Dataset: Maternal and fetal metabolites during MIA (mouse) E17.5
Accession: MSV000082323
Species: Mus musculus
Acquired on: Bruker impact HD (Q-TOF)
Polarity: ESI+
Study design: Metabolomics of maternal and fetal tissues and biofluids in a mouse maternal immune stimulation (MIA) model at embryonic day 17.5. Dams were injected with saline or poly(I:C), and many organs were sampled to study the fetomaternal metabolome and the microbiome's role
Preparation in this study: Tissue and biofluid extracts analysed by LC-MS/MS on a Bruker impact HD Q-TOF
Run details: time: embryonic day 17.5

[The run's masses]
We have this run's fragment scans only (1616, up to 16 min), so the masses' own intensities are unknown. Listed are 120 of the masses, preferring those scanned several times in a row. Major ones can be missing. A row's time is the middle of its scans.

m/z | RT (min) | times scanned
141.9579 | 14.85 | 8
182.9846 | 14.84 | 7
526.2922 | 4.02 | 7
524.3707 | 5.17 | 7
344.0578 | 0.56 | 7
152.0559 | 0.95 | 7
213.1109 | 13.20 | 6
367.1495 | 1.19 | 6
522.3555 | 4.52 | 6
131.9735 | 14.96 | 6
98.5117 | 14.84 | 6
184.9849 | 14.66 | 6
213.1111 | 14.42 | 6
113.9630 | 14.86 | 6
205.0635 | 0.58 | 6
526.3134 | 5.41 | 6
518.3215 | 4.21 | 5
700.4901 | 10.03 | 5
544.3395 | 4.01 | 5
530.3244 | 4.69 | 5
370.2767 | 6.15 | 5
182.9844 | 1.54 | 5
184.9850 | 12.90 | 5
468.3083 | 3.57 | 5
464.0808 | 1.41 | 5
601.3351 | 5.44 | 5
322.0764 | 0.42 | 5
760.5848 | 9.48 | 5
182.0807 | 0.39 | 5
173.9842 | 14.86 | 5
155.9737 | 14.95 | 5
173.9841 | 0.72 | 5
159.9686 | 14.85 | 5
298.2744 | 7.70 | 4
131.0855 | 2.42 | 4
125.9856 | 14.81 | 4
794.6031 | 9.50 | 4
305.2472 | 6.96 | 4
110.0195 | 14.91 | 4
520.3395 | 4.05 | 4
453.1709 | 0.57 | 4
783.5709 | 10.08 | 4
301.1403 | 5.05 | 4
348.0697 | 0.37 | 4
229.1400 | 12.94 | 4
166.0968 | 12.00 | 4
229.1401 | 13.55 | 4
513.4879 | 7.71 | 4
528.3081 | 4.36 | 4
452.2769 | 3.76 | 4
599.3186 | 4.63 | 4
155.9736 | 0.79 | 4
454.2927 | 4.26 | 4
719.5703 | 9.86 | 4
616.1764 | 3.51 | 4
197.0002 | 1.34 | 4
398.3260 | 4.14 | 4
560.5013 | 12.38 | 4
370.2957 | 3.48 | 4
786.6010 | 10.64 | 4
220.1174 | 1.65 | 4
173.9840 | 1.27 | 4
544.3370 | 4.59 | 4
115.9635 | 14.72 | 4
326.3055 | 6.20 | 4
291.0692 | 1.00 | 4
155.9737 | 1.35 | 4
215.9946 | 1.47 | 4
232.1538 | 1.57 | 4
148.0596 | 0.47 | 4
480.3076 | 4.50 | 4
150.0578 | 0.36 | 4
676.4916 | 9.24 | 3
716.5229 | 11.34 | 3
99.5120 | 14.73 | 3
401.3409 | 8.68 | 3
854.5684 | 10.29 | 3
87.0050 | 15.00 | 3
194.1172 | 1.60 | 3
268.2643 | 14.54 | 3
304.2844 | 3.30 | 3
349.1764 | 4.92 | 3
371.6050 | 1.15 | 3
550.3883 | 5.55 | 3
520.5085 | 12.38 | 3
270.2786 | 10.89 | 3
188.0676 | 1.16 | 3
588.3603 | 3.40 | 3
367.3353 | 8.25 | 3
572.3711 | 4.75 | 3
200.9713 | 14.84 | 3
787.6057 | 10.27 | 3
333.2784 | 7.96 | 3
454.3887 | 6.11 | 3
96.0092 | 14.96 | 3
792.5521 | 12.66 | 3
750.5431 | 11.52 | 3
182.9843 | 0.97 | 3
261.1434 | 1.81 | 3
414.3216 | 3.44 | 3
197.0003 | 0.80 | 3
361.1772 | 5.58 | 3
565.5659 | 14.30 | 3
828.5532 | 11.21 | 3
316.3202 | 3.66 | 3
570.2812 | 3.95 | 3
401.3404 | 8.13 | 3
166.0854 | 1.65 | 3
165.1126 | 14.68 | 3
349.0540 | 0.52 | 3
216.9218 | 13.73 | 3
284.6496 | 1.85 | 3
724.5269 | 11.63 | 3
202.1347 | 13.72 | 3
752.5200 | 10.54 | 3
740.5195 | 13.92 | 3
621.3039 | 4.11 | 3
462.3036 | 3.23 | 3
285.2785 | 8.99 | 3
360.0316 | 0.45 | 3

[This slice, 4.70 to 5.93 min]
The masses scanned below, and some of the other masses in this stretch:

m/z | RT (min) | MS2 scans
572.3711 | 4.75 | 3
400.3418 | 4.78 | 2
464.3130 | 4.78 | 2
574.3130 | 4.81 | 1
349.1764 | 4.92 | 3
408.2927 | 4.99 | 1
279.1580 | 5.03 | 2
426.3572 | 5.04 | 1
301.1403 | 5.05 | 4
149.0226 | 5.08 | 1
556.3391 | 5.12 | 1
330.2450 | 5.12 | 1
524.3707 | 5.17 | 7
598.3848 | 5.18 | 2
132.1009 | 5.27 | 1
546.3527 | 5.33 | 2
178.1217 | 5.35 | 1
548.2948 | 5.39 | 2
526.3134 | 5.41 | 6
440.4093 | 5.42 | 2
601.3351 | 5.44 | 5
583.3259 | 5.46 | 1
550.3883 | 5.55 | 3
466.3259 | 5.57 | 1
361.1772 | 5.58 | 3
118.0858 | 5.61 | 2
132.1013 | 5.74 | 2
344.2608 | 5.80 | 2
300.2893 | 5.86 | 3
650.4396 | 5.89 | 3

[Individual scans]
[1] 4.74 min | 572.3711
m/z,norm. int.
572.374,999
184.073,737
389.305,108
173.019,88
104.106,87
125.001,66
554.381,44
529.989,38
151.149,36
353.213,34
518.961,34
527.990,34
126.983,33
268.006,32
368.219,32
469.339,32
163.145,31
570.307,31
lysophosphatidylcholine; LPC 22:4; C30H54NO7P; [M+H]+. Double-bond position and branching are not determined.
Peak formulas, by exact mass: 104.106 C5H14NO+; 173.019 C3H10O6P+; 184.073 C5H15NO4P+; 368.219 C16H35NO6P+; 389.305 C25H41O3+; 572.374 C30H55NO7P+ precursor

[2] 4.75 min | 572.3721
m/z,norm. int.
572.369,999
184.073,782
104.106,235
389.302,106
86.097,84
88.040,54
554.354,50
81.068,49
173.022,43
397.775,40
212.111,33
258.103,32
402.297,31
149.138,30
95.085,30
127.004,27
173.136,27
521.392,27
Fragments are those of a lysophosphatidylcholine. Mass fits LPC 22:4, C30H54NO7P, as [M+H]+. Double-bond position and branching are not determined.
Peak formulas, by exact mass: 86.097 C5H12N+; 88.040 C3H6NO2+; 104.106 C5H14NO+; 184.073 C5H15NO4P+; 572.369 C30H55NO7P+ precursor

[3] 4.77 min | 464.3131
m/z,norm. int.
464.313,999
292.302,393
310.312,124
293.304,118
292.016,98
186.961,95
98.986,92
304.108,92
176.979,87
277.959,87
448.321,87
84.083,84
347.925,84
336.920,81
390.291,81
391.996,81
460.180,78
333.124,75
Best ion formula, uncertain: C23H47NO6P+. A better scan would help confirm this.

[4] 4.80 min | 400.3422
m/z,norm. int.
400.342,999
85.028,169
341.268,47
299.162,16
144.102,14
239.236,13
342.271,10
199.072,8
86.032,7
CAR 16:0, C23H45NO4, [M+H]+; acylcarnitine by its class-specific fragments. The spectrum gives chain length, not branching or attachment site.
Peak formulas, by exact mass: 85.028 C4H5O2+; 144.102 C7H14NO2+; 239.236 C16H31O+; 341.268 C20H37O4+; 400.342 C23H46NO4+ precursor

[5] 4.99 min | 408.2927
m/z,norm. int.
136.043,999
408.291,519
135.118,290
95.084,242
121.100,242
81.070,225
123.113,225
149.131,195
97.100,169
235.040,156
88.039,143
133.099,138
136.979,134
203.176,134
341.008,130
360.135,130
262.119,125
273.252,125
By mass alone: 149.131 C11H17+, 97.100 C7H13+, 88.039 C3H6NO2+, 81.070 C6H9+.

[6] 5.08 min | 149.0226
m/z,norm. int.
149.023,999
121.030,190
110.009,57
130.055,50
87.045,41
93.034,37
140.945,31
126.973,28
Best ion formula, uncertain: C8H5O3+. A better scan would help confirm this.

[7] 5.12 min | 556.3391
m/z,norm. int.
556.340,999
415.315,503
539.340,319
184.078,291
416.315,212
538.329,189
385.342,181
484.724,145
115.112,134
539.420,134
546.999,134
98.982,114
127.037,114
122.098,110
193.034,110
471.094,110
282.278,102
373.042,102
Best ion formula, uncertain: C29H51NO7P+. A better scan would help confirm this.

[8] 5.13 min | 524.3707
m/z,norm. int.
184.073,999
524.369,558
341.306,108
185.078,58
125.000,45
The ion is C26H55NO7P+. Class: Glycerophospholipids.
Peak formulas, by exact mass: 125.000 C2H6O4P+; 184.073 C5H15NO4P+; 341.306 C24H39N+•; 524.369 C26H55NO7P+ precursor

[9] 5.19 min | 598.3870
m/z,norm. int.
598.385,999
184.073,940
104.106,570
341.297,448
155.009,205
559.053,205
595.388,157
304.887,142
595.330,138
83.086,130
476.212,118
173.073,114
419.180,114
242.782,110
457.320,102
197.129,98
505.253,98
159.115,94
Level 3: LPC 24:5 | C32H56NO7P | [M+H]+. The chain is known only by its carbons and double bonds.
Peak formulas, by exact mass: 104.106 C5H14NO+; 155.009 C3H8O5P+; 184.073 C5H15NO4P+; 197.129 C8H22O3P+; 598.385 C32H57NO7P+ precursor

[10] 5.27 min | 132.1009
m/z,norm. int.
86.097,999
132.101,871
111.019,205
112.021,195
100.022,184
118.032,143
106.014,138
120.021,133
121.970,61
By mass alone: 86.097 C5H12N+.

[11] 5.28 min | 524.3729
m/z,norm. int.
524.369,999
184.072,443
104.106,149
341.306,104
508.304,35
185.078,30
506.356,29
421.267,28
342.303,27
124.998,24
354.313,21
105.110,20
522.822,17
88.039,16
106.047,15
[M+H]+ of LPC 18:0, C26H54NO7P (rule-based lipid annotation). The spectrum gives chain length, not branching or attachment site.
Peak formulas, by exact mass: 104.106 C5H14NO+; 124.998 C2H6O4P+; 184.072 C5H15NO4P+; 341.306 C24H39N+•; 354.313 C25H40N+; 524.369 C26H55NO7P+ precursor

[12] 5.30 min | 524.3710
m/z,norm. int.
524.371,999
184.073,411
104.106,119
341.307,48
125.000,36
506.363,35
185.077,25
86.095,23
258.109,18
Fragments are those of a lysophosphatidylcholine. Mass fits LPC 18:0, C26H54NO7P, as [M+H]+.
Peak formulas, by exact mass: 104.106 C5H14NO+; 125.000 C2H6O4P+; 184.073 C5H15NO4P+; 258.109 C8H21NO6P+; 341.307 C24H39N+•; 524.371 C26H55NO7P+ precursor

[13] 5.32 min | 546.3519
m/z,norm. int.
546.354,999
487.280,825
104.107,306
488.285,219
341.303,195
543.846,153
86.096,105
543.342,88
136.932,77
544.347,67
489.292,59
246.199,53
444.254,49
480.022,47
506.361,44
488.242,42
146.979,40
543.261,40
A weak lead: LPC 18:0, C26H54NO7P, [M+Na]+.
Peak formulas, by exact mass: 86.096 C5H12N+; 104.107 C5H14NO+; 341.303 C21H41O3+; 487.280 C23H45NaO7P+; 489.292 C23H47NaO7P+; 546.354 C26H54NNaO7P+ precursor

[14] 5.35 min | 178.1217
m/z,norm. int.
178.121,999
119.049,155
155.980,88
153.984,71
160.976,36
Best ion formula, uncertain: C11H16NO+. A better scan would help confirm this.

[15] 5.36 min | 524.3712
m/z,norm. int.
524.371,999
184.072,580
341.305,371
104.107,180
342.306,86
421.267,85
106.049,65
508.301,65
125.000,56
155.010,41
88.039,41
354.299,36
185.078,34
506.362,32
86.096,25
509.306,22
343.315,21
Level 3: LPC 18:0 | C26H54NO7P | [M+H]+. Branching and the place of the chain on the backbone are not determined.
Peak formulas, by exact mass: 86.096 C5H12N+; 88.039 C3H6NO2+; 104.107 C5H14NO+; 106.049 C3H8NO3+; 125.000 C2H6O4P+; 155.010 C3H8O5P+; 184.072 C5H15NO4P+; 341.305 C21H41O3+; 354.299 C21H40NO3+; 524.371 C26H55NO7P+ precursor

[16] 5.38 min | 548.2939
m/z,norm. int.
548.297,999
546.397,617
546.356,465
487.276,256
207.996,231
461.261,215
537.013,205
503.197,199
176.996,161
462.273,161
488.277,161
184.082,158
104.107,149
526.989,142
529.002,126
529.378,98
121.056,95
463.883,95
The ion is C24H48NNaO9P+. A better scan would help confirm this.

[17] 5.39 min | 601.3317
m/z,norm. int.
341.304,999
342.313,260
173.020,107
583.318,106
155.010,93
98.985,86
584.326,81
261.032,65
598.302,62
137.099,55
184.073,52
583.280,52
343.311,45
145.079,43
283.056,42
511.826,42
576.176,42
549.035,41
Likely the lipid LPI 18:0 (C27H53O12P, [M+H]+).
Peak formulas, by exact mass: 155.010 C3H8O5P+; 173.020 C3H10O6P+; 283.056 C9H16O8P+; 341.304 C21H41O3+

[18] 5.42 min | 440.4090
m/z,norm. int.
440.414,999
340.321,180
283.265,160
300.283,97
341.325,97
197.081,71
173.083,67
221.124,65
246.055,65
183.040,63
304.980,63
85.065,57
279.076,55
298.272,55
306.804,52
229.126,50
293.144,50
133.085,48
By mass alone: 133.085 C6H13O3+, 85.065 C5H9O+.

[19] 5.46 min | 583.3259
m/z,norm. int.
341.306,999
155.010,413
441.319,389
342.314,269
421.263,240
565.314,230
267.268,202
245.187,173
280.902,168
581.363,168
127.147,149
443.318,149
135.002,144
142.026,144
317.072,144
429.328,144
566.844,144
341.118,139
Comes out with scan 17, and together they fit one molecule, C27H53O12P, as [M+H]+ there and [M+H-H2O]+ here. That would make the ion C27H52O11P+.

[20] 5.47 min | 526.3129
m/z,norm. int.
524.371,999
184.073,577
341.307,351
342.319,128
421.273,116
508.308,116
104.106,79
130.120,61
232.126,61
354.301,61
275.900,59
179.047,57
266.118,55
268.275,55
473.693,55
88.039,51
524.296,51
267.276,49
The ion is C24H49NO9P+. A better scan would help confirm this.

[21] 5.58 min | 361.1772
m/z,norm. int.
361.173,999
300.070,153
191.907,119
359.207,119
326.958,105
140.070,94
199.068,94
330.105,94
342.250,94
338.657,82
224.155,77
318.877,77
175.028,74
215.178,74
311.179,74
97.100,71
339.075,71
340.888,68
By mass alone: 140.070 C7H10NO2+, 97.100 C7H13+.

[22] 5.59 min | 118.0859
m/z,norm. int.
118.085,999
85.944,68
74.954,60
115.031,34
The ion is C5H12NO2+.

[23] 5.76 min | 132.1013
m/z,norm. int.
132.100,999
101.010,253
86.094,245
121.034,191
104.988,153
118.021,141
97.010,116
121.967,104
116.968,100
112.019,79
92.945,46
Best ion formula, uncertain: C6H14NO2+. A better scan would help confirm this.

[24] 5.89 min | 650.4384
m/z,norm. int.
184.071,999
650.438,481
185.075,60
Best ion formula, uncertain: C33H65NO9P+. A better scan would help confirm this.

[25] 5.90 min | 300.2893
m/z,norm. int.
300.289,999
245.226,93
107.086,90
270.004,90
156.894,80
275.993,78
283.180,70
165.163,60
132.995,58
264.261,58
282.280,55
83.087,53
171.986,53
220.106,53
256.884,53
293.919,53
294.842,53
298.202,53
The ion is C18H38NO2+.

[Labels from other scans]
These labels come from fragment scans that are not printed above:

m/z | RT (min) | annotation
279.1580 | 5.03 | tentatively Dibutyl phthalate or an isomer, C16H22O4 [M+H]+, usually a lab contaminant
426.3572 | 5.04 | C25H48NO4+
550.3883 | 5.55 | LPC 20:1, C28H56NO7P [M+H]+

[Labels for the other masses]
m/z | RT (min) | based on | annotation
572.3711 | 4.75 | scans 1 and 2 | LPC 22:4, C30H54NO7P [M+H]+
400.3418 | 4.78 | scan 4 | CAR 16:0, C23H45NO4 [M+H]+
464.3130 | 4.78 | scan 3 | tentatively C23H47NO6P+
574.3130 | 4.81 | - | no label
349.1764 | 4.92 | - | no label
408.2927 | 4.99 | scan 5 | no label
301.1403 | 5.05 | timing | probably [M+Na]+ of the molecule that gives 279.1580 (tentatively Dibutyl phthalate or an isomer), usually a lab contaminant
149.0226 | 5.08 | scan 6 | tentatively C8H5O3+
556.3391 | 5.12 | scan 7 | tentatively C29H51NO7P+
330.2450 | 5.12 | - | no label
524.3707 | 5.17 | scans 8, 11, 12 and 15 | LPC 18:0, C26H54NO7P [M+H]+
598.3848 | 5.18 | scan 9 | LPC 24:5, C32H56NO7P [M+H]+
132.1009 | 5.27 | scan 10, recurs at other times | no label (perhaps background, or a peak's tail)
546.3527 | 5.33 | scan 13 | tentatively LPC 18:0, C26H54NO7P [M+Na]+
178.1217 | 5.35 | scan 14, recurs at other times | tentatively C11H16NO+ (perhaps background, or a peak's tail)
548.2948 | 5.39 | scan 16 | probably C24H48NNaO9P+
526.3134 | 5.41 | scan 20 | probably C24H49NO9P+
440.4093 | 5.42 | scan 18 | no label
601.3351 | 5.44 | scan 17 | likely LPI 18:0, C27H53O12P [M+H]+
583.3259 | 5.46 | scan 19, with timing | probably [M+H-H2O]+ of the molecule that gives 601.3351 (likely LPI 18:0)
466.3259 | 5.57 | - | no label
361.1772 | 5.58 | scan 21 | no label
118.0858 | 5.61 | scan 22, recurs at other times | probably C5H12NO2+ (perhaps background, or a peak's tail)
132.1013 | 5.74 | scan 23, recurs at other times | tentatively C6H14NO2+ (perhaps background, or a peak's tail)
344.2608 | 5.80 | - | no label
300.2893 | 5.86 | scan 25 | probably C18H38NO2+
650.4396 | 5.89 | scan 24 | tentatively C33H65NO9P+

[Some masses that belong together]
- At 5.03 min, 2 masses probably come from one molecule, tentatively Dibutyl phthalate or an isomer (C16H22O4), usually a lab contaminant: 279.1580 [M+H]+ and 301.1403 [M+Na]+.
- At 5.44 min, 2 masses probably come from one molecule, likely LPI 18:0 (C27H53O12P): 601.3351 [M+H]+ and 583.3259 [M+H-H2O]+.